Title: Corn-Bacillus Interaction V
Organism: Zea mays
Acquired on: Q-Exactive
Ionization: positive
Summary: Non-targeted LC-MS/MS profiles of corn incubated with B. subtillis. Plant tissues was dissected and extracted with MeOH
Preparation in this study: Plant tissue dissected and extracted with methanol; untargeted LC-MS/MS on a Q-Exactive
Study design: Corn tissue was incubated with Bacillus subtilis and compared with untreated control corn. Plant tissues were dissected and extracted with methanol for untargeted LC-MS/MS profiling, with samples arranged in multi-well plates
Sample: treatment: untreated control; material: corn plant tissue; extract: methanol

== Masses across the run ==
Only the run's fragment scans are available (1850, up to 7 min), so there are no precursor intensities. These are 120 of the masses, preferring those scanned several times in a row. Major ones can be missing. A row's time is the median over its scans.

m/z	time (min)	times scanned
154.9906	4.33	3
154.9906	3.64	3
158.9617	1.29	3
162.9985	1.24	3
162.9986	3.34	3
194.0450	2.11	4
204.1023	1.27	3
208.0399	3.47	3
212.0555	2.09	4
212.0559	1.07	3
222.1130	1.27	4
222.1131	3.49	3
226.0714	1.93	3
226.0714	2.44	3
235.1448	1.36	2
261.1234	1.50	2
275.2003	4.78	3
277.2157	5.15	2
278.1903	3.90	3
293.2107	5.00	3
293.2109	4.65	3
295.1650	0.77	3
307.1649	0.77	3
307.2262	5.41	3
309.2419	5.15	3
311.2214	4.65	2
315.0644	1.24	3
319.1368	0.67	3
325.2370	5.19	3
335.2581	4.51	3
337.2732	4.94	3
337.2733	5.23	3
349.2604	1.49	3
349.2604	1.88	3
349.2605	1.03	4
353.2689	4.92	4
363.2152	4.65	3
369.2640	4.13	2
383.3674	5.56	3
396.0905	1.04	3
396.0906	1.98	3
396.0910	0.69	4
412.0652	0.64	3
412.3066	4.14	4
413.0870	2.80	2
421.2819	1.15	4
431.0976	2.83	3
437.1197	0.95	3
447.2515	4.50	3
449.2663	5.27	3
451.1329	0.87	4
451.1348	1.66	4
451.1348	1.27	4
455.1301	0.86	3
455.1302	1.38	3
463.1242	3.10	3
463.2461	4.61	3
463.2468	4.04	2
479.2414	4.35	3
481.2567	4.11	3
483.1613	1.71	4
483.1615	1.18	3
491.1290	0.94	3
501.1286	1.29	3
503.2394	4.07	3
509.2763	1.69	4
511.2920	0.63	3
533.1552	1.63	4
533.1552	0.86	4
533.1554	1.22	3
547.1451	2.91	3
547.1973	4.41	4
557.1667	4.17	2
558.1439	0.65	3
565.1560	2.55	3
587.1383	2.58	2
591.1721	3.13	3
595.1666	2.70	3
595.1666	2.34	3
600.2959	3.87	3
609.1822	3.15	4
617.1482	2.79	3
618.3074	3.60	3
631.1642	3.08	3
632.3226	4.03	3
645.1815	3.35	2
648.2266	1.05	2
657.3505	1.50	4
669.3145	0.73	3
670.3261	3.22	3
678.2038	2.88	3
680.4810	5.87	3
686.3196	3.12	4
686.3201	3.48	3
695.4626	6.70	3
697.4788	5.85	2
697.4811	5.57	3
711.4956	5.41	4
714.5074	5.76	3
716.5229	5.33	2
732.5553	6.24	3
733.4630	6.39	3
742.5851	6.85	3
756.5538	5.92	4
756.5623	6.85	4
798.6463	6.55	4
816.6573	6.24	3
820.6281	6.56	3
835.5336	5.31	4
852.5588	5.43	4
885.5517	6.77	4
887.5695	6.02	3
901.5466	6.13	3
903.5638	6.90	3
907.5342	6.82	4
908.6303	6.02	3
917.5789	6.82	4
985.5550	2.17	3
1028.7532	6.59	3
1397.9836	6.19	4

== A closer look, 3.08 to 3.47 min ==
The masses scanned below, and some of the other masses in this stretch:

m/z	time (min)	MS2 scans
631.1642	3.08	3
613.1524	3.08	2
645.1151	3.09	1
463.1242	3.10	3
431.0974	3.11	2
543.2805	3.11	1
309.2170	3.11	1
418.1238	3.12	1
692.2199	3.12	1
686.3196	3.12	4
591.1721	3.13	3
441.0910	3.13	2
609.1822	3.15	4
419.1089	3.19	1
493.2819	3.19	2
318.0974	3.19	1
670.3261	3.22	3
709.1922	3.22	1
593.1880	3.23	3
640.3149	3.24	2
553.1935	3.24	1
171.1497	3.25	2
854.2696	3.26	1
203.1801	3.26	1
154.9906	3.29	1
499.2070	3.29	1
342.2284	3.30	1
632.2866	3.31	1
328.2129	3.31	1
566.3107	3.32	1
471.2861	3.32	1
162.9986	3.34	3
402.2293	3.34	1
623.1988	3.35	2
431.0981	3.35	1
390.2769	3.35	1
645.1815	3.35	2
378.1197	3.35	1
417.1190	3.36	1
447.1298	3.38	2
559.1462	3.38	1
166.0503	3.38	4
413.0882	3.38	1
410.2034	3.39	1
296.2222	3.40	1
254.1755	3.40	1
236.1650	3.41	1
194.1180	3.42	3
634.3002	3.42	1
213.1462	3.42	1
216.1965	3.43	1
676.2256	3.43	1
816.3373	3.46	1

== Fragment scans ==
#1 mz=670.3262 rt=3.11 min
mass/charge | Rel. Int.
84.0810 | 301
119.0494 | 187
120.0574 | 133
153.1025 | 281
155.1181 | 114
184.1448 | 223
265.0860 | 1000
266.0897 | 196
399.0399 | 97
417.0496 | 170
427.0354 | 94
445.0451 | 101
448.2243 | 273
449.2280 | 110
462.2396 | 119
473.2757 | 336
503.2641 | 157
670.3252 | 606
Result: Fragments with one fitting formula: 84.0810 C5H10N+.

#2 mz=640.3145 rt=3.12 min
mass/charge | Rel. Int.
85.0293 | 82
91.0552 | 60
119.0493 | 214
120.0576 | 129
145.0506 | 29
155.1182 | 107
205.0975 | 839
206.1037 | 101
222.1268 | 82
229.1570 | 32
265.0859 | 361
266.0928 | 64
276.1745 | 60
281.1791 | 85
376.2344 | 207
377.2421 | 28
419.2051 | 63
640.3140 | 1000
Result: Ion formula probably C28H50NO15+. A better scan would help confirm this.

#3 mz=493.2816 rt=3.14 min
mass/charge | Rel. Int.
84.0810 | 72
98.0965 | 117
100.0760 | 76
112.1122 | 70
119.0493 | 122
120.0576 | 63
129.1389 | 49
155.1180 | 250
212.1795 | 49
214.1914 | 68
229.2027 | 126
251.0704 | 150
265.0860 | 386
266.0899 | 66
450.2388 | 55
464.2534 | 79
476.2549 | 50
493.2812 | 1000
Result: Tentatively O=C1C2c3cc(ccc3OC2c2ccc(O)cc2)C2CC(O)=NCCCN1CCCCNCCCN2 or a related isomer (C28H36N4O4, [M+H]+). Class: 2-arylbenzofuran flavonoids.
Ranked candidates for C28H36N4O4 [M+H]+:
  O=C1C2c3cc(ccc3OC2c2ccc(O)cc2)C2CC(O)=NCCCN1CCCCNCCCN2 (0.35)
  O=C1CC2NCCCNCCCCN(CCCN1)C(=O)C=Cc1ccc(O)c(c1)Oc1ccc2cc1 (0.12)
  O=C1CC2NCCCNCCCCN(CCCN1)C(=O)C1c3c(cccc32)OC1c1ccc(O)cc1 (0.11)
  O=C1CC2NCCCCNCCCN(CCCN1)C(=O)C1c3cc2ccc3OC1c1ccc(O)cc1 (0.06)
  not listed (0.36)
Peak formulas, by exact mass:
  84.0810: C5H10N+
  98.0965: C6H12N+
  100.0760: C5H10NO+
  112.1122: C7H14N+
  119.0493: C8H7O+
  120.0576: C8H8O+•
  129.1389: C7H17N2+
  155.1180: C8H15N2O+
  214.1914: C11H24N3O+
  229.2027: C11H25N4O+
  251.0704: C16H11O3+
  265.0860: C17H13O3+
  450.2388: C26H32N3O4+ (loss of C2H5N)
  464.2534: C27H34N3O4+ (loss of CH3N)
  476.2549: C28H34N3O4+ (loss of NH3)
  493.2812: C28H37N4O4+ precursor

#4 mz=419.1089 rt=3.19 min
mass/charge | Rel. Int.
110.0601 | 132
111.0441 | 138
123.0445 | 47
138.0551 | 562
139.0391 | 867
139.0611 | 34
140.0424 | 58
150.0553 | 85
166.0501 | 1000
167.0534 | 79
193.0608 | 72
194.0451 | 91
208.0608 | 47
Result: Candidate ion formulas, none certain: C19H19N2O9+ 0.43.

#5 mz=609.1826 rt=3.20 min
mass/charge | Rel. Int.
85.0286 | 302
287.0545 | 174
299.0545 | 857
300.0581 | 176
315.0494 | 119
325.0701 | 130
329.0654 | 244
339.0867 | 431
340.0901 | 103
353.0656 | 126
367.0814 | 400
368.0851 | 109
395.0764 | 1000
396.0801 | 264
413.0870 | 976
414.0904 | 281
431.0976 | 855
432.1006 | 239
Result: Ion C28H33O15+, likely [M+H]+ of C28H32O15; structure open.
Peak formulas, by exact mass:
  85.0286: C4H5O2+
  287.0545: C15H11O6+
  299.0545: C16H11O6+
  315.0494: C16H11O7+
  325.0701: C18H13O6+
  329.0654: C17H13O7+
  339.0867: C19H15O6+
  353.0656: C19H13O7+
  367.0814: C20H15O7+
  413.0870: C21H17O9+
  431.0976: C21H19O10+

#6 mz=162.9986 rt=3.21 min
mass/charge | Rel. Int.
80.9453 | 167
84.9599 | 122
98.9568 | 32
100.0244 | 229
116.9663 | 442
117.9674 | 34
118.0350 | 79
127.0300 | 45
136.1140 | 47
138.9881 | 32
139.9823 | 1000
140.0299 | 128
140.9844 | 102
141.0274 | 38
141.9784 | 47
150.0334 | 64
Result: Likely inorganic or metal-containing ion.

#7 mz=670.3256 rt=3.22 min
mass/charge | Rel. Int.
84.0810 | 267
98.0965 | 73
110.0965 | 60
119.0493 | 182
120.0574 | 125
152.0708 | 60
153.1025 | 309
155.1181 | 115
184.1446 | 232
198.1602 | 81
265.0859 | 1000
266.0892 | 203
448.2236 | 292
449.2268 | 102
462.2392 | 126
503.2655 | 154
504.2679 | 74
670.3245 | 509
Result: Fragments with one fitting formula: 110.0965 C7H12N+, 98.0965 C6H12N+, 84.0810 C5H10N+.

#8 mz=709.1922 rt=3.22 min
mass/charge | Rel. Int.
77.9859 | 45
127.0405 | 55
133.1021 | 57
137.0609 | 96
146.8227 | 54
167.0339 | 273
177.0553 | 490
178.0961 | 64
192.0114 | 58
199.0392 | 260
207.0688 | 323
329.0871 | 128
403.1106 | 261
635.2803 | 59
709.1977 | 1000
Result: Ion C30H38NaO18+, likely [M+Na]+ of C30H38O18; structure open. Class: Carboxylic acids and derivatives. A better scan would help confirm this.
Ranked candidates for C30H38O18 [M+Na]+:
  COc1cc(C=CC(=O)OC2C(O)C(CO)OC2(COC(C)=O)OC2OC(COC(C)=O)C(O)C(OC(C)=O)C2OC(C)=O)ccc1O (0.15)
  COc1cc(C=CC(=O)OCC2OC(COC(C)=O)(OC3OC(COC(C)=O)C(OC(C)=O)C(O)C3OC(C)=O)C(O)C2O)ccc1O (0.14)
  not listed (0.71)
Peak formulas, by exact mass:
  133.1021: C10H13+
  167.0339: C8H7O4+
  177.0553: C10H9O3+
  199.0392: C12H7O3+
  329.0871: C14H17O9+
  403.1106: C13H23O14+
  709.1977: C30H38NaO18+ precursor

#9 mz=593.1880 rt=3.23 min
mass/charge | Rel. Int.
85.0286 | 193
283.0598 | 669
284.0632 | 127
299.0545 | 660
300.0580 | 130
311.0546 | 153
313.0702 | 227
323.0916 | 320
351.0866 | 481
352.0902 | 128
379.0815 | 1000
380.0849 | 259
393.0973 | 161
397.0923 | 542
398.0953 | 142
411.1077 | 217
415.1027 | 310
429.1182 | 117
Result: Ion C28H33O14+, likely [M+H]+ of C28H32O14; structure open.
Peak formulas, by exact mass:
  85.0286: C4H5O2+
  283.0598: C16H11O5+
  299.0545: C16H11O6+
  311.0546: C17H11O6+
  313.0702: C17H13O6+
  323.0916: C19H15O5+
  351.0866: C20H15O6+
  397.0923: C21H17O8+
  411.1077: C22H19O8+
  415.1027: C21H19O9+
  429.1182: C22H21O9+

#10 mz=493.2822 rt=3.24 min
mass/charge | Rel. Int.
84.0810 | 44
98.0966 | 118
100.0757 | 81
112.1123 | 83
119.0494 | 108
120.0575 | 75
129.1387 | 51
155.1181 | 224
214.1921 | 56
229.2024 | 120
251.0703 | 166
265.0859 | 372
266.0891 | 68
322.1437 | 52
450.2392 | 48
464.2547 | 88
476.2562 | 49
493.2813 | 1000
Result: Tentatively O=C1C2c3cc(ccc3OC2c2ccc(O)cc2)C2CC(O)=NCCCN1CCCCNCCCN2 or a related isomer (C28H36N4O4, [M+H]+). Class: 2-arylbenzofuran flavonoids.
Ranked candidates for C28H36N4O4 [M+H]+:
  O=C1C2c3cc(ccc3OC2c2ccc(O)cc2)C2CC(O)=NCCCN1CCCCNCCCN2 (0.35)
  O=C1CC2NCCCNCCCCN(CCCN1)C(=O)C=Cc1ccc(O)c(c1)Oc1ccc2cc1 (0.12)
  O=C1CC2NCCCNCCCCN(CCCN1)C(=O)C1c3c(cccc32)OC1c1ccc(O)cc1 (0.11)
  O=C1CC2NCCCCNCCCN(CCCN1)C(=O)C1c3cc2ccc3OC1c1ccc(O)cc1 (0.06)
  not listed (0.36)
Peak formulas, by exact mass:
  84.0810: C5H10N+
  98.0966: C6H12N+
  100.0757: C5H10NO+
  112.1123: C7H14N+
  119.0494: C8H7O+
  120.0575: C8H8O+•
  129.1387: C7H17N2+
  155.1181: C8H15N2O+
  214.1921: C11H24N3O+
  229.2024: C11H25N4O+
  251.0703: C16H11O3+
  265.0859: C17H13O3+
  322.1437: C20H20NO3+
  450.2392: C26H32N3O4+ (loss of C2H5N)
  464.2547: C27H34N3O4+ (loss of CH3N)
  476.2562: C28H34N3O4+ (loss of NH3)
  493.2813: C28H37N4O4+ precursor

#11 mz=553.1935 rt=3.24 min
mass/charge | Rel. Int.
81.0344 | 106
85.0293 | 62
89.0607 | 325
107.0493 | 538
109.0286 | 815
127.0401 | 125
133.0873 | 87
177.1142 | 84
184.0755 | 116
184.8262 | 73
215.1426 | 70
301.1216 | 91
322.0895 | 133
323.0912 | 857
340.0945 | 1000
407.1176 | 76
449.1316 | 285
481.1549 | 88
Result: Ion C26H33O13+, likely [M+H]+ of C26H32O13; structure open. A better scan would help confirm this.
Peak formulas, by exact mass:
  81.0344: C5H5O+
  85.0293: C4H5O2+
  89.0607: C4H9O2+
  107.0493: C7H7O+
  109.0286: C6H5O2+
  215.1426: C15H19O+
  301.1216: C21H17O2+
  322.0895: C12H18O10+•
  340.0945: C19H16O6+•
  407.1176: C16H23O12+
  449.1316: C18H25O13+

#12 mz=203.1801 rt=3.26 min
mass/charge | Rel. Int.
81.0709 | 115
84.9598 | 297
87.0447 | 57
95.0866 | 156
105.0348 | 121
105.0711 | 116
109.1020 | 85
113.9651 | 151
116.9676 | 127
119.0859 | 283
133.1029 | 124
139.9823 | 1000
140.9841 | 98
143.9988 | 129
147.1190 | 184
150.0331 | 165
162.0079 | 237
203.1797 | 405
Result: Ion formula C15H23+; adduct and structure open. Some main peaks are unassigned, so the spectrum may be mixed.

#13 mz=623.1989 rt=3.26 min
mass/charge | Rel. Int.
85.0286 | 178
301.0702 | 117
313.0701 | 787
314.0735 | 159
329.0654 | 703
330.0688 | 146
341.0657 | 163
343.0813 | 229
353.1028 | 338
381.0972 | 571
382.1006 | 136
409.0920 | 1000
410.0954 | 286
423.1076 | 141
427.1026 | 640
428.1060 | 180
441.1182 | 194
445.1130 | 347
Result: Ion C29H35O15+, likely [M+H]+ of C29H34O15; structure open. Class: Flavonoids.
Peak formulas, by exact mass:
  85.0286: C4H5O2+
  301.0702: C16H13O6+
  313.0701: C17H13O6+
  329.0654: C17H13O7+
  341.0657: C18H13O7+
  343.0813: C18H15O7+
  353.1028: C20H17O6+
  381.0972: C21H17O7+
  427.1026: C22H19O9+
  441.1182: C23H21O9+
  445.1130: C22H21O10+

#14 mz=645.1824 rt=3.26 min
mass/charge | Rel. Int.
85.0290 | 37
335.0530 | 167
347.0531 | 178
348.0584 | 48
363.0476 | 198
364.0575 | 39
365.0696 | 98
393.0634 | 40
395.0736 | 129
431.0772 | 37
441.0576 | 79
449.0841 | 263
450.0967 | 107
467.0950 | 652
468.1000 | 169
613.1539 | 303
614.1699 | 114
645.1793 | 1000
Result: Comes out with scan 13, and the two masses fit one molecule, C29H34O15, as [M+H]+ there and [M+Na]+ here. The ion is then C29H34NaO15+.
Peak formulas, by exact mass:
  85.0290: C4H5O2+
  363.0476: C18H12NaO7+
  393.0634: C12H18NaO13+
  395.0736: C19H16NaO8+
  431.0772: C15H20NaO13+
  449.0841: C22H18NaO9+
  450.0967: C15H23NaO14+•
  467.0950: C22H20NaO10+
  613.1539: C28H30NaO14+ (loss of CH4O)
  645.1793: C29H34NaO15+ precursor

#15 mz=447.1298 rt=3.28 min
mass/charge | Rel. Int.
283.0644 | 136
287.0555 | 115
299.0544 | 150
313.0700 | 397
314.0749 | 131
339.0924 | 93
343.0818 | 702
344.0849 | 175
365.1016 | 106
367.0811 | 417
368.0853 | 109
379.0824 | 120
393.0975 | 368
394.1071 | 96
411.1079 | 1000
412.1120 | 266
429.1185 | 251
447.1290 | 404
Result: Tentatively COc1cc(-c2cc(=O)c3c(O)c(C4OC(C)C(O)C(O)C4O)c(O)cc3o2)ccc1O or a related isomer (C22H22O10, [M+H]+). Class: Flavonoids.
Peak formulas, by exact mass:
  283.0644: C9H15O10+
  287.0555: C15H11O6+
  299.0544: C16H11O6+
  313.0700: C17H13O6+
  343.0818: C18H15O7+
  365.1016: C21H17O6+
  367.0811: C20H15O7+
  379.0824: C21H15O7+
  393.0975: C22H17O7+ (loss of 3 H2O)
  411.1079: C22H19O8+ (loss of 2 H2O)
  429.1185: C22H21O9+ (loss of H2O)
  447.1290: C22H23O10+ precursor

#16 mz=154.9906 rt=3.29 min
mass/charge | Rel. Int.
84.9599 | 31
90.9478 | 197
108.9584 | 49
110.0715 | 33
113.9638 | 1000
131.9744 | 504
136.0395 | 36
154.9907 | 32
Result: Likely inorganic or metal-containing ion.

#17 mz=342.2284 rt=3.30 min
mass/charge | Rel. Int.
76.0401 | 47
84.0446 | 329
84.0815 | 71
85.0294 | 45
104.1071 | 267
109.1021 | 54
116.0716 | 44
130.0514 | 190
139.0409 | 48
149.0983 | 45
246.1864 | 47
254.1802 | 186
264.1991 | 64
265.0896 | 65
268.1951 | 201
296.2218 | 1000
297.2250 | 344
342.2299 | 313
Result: Ion formula probably C18H32NO5+. Class: Carboxylic acids and derivatives.
Peak formulas, by exact mass:
  76.0401: C2H6NO2+
  84.0446: C4H6NO+
  84.0815: C5H10N+
  85.0294: C4H5O2+
  104.1071: C5H14NO+
  109.1021: C8H13+
  116.0716: C5H10NO2+
  246.1864: C16H24NO+
  296.2218: C17H30NO3+ (loss of CH2O2)
  342.2299: C18H32NO5+ precursor

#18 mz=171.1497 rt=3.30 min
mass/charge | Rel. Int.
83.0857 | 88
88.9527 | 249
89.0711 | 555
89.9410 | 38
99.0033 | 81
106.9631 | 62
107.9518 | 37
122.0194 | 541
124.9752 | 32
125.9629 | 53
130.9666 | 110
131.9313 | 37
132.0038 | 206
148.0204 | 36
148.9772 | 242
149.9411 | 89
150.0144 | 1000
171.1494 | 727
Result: Ion formula probably C9H19N2O+. The call may need more than this one scan. Some main peaks are unassigned, so the spectrum may be mixed.

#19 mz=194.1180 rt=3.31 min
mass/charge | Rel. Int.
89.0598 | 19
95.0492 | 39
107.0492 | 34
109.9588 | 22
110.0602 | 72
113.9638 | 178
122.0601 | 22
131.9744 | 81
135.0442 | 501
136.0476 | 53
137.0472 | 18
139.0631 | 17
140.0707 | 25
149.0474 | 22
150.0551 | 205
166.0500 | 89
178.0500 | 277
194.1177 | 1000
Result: Ion C11H16NO2+, likely [M+H]+ of C11H15NO2; structure open.
Peak formulas, by exact mass:
  95.0492: C6H7O+ (loss of C5H9NO)
  107.0492: C7H7O+ (loss of C4H9NO)
  110.0602: C6H8NO+ (loss of C5H8O)
  122.0601: C7H8NO+ (loss of C4H8O)
  135.0442: C8H7O2+ (loss of C3H9N)
  140.0707: C7H10NO2+ (loss of C4H6)
  150.0551: C8H8NO2+ (loss of C3H8)
  194.1177: C11H16NO2+ precursor

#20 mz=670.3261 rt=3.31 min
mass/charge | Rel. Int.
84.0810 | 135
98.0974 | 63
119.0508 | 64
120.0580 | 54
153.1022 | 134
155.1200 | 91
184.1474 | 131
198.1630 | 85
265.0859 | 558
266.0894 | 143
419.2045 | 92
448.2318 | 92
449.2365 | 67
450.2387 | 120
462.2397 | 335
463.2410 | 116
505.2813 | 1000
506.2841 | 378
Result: Fragments with one fitting formula: 98.0974 C6H12N+, 84.0810 C5H10N+.

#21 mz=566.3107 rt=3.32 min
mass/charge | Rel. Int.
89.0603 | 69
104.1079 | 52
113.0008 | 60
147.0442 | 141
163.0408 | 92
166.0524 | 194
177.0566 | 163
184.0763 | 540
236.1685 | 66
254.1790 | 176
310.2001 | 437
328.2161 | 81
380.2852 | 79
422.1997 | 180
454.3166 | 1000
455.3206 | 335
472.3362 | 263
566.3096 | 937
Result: Fragments with one fitting formula: 104.1079 C5H14NO+, 89.0603 C4H9O2+.

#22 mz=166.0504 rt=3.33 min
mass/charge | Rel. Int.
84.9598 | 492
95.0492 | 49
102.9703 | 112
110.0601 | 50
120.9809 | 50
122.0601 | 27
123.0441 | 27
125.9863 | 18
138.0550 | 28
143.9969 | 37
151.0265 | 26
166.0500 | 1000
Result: Probably not a sample metabolite as such: calcium adduct ion, CaC2H12N3O3+.

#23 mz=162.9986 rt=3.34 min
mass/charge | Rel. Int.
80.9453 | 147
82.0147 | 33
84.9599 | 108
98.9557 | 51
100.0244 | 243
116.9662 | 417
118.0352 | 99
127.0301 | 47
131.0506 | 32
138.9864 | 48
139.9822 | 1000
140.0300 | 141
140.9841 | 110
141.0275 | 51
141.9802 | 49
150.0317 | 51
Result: Likely inorganic or metal-containing ion.

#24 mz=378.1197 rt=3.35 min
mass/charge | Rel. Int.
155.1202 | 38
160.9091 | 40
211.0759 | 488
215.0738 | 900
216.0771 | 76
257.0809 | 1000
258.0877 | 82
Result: Candidate ion formulas, none certain: C18H20NO8+ 0.60. If C18H20NO8+: assigned product ions: 257.0809 C15H13O4+, 211.0759 C14H11O2+.

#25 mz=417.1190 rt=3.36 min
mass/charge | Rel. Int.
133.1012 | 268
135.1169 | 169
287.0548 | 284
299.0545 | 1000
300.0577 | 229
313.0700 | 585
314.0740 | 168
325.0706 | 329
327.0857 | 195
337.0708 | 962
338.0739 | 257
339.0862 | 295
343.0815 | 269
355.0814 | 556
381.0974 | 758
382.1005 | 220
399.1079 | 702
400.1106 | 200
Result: Tentatively CC1OC(c2c(O)cc(O)c3c(=O)cc(-c4ccc(O)c(O)c4)oc23)CC(O)C1O or a related isomer (C21H20O9, [M+H]+). Class: Flavonoids.
Ranked candidates for C21H20O9 [M+H]+:
  CC1OC(c2c(O)cc(O)c3c(=O)cc(-c4ccc(O)c(O)c4)oc23)CC(O)C1O (0.13)
  CC1OC(c2c(O)cc3oc(-c4ccc(O)c(O)c4)cc(=O)c3c2O)CC(O)C1O (0.04)
  not listed (0.83)
Peak formulas, by exact mass:
  133.1012: C10H13+
  135.1169: C10H15+
  287.0548: C15H11O6+
  299.0545: C16H11O6+
  313.0700: C17H13O6+
  325.0706: C18H13O6+ (loss of C3H8O3)
  327.0857: C18H15O6+ (loss of C3H6O3)
  337.0708: C19H13O6+
  339.0862: C19H15O6+ (loss of C2H6O3)
  343.0815: C18H15O7+ (loss of C3H6O2)
  355.0814: C19H15O7+ (loss of C2H6O2)
  381.0974: C21H17O7+ (loss of 2 H2O)
  399.1079: C21H19O8+ (loss of H2O)

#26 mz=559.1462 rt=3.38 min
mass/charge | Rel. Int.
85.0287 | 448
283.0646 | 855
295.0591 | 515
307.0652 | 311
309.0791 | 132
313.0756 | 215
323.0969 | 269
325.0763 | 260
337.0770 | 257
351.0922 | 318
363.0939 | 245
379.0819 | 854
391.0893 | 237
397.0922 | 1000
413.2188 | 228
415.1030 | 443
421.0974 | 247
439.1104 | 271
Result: Ion C27H27O13+, likely [M+H]+ of C27H26O13; structure open. Class: Flavonoids.
Peak formulas, by exact mass:
  85.0287: C4H5O2+
  283.0646: C9H15O10+
  295.0591: C17H11O5+
  307.0652: C11H15O10+
  313.0756: C10H17O11+
  323.0969: C12H19O10+
  325.0763: C11H17O11+
  337.0770: C12H17O11+
  351.0922: C13H19O11+
  363.0939: C14H19O11+
  379.0819: C21H15O7+
  391.0893: C15H19O12+
  397.0922: C21H17O8+
  415.1030: C21H19O9+
  421.0974: C16H21O13+

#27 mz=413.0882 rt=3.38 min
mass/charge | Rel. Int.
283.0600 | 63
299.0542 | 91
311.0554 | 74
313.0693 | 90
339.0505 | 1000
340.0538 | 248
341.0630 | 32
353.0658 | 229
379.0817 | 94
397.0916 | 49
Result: Ion C21H17O9+, likely [M+H]+ of C21H16O9; structure open.
Peak formulas, by exact mass:
  283.0600: C16H11O5+
  299.0542: C16H11O6+
  311.0554: C17H11O6+
  313.0693: C17H13O6+
  339.0505: C18H11O7+ (loss of C3H6O2)
  353.0658: C19H13O7+ (loss of C2H4O2)

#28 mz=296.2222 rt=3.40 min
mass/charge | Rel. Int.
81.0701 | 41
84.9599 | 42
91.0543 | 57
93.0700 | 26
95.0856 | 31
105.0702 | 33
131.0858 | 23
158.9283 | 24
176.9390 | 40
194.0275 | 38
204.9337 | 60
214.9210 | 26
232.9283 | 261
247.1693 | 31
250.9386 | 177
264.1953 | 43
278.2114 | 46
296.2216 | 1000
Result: Ion formula probably C17H30NO3+. This ion alone may not settle the call.

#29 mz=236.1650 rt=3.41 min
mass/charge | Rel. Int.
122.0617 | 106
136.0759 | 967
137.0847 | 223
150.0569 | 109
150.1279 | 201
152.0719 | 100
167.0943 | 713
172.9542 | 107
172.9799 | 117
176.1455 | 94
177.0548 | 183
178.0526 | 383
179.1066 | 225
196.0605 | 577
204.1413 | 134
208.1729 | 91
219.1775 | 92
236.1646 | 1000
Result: Ion formula probably C14H22NO2+.
Peak formulas, by exact mass:
  136.0759: C8H10NO+
  150.1279: C10H16N+ (loss of C4H6O2)
  167.0943: C9H13NO2+•
  179.1066: C11H15O2+ (loss of C3H7N)
  236.1646: C14H22NO2+ precursor

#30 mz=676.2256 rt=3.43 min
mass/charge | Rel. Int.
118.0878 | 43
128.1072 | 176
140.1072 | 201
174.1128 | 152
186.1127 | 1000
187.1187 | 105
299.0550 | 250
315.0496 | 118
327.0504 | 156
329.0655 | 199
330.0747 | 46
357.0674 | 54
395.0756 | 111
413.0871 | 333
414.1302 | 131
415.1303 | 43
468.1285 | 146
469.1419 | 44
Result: Ion formula probably C32H38NO15+.
Peak formulas, by exact mass:
  128.1072: C7H14NO+
  140.1072: C8H14NO+
  174.1128: C8H16NO3+
  186.1127: C9H16NO3+
  299.0550: C16H11O6+
  315.0496: C16H11O7+
  327.0504: C17H11O7+
  329.0655: C17H13O7+
  330.0747: C20H12NO4+
  357.0674: C11H17O13+
  395.0756: C21H15O8+
  413.0871: C21H17O9+
  414.1302: C22H22O8+•
  468.1285: C24H22NO9+

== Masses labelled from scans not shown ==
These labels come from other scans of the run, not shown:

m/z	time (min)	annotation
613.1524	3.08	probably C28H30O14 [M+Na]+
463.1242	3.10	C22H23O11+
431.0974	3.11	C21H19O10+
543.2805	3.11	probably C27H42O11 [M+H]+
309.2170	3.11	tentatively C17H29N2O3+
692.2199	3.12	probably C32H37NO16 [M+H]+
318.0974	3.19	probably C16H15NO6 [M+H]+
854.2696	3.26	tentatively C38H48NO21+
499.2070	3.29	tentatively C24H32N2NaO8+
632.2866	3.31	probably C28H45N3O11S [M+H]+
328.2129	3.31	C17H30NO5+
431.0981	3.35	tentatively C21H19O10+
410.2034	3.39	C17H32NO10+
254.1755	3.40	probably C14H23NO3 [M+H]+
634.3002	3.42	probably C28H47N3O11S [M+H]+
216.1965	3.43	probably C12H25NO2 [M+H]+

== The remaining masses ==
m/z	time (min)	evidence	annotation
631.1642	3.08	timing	probably [M+Na]+ of the molecule that gives 609.1822 (C28H32O15)
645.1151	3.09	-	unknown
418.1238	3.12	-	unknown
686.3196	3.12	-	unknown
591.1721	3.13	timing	probably [M+H-H2O]+ of the molecule that gives 609.1822 (C28H32O15)
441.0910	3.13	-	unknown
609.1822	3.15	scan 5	probably C28H32O15 [M+H]+
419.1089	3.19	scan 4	unknown
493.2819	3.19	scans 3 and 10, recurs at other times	tentatively O=C1C2c3cc(ccc3OC2c2ccc(O)cc2)C2CC(O)=NCCCN1CCCCNCCCN2 or an isomer, C28H36N4O4 [M+H]+ (perhaps background, or a peak's tail)
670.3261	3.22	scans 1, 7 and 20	unknown
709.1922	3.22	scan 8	probably C30H38O18 [M+Na]+
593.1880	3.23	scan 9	probably C28H32O14 [M+H]+
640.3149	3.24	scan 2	tentatively C28H50NO15+
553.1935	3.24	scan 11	probably C26H32O13 [M+H]+
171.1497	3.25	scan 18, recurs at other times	tentatively C9H19N2O+ (the spectrum may be mixed) (perhaps background, or a peak's tail)
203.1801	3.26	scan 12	probably C15H23+ (the spectrum may be mixed)
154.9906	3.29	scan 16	probably an inorganic or metal-containing ion
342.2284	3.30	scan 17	tentatively C18H32NO5+
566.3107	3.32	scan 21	unknown
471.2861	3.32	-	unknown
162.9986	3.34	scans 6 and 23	probably an inorganic or metal-containing ion
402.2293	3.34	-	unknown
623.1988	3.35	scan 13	probably C29H34O15 [M+H]+
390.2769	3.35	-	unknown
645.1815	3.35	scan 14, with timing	probably [M+Na]+ of the molecule that gives 623.1988 (C29H34O15)
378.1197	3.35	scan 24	unknown
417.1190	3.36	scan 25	tentatively CC1OC(c2c(O)cc(O)c3c(=O)cc(-c4ccc(O)c(O)c4)oc23)CC(O)C1O or an isomer, C21H20O9 [M+H]+
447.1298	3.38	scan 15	tentatively COc1cc(-c2cc(=O)c3c(O)c(C4OC(C)C(O)C(O)C4O)c(O)cc3o2)ccc1O or an isomer, C22H22O10 [M+H]+
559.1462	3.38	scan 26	probably C27H26O13 [M+H]+
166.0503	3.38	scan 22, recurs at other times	probably a calcium adduct ion (perhaps background, or a peak's tail)
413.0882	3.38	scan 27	probably C21H16O9 [M+H]+
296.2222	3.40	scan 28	tentatively C17H30NO3+
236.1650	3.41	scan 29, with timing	probably [M+H-H2O]+ of the molecule that gives 254.1755 (C14H23NO3)
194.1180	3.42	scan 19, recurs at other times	probably C11H15NO2 [M+H]+ (perhaps background, or a peak's tail)
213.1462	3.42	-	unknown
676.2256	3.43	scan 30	tentatively C32H38NO15+
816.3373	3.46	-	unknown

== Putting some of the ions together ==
- At 3.15 min, 3 masses probably come from one molecule, C28H32O15: 609.1822 [M+H]+, 631.1642 [M+Na]+ and 591.1721 [M+H-H2O]+.
- At 3.35 min, 2 masses probably come from one molecule, C29H34O15: 623.1988 [M+H]+ and 645.1815 [M+Na]+.
- At 3.40 min, 2 masses probably come from one molecule, C14H23NO3: 254.1755 [M+H]+ and 236.1650 [M+H-H2O]+.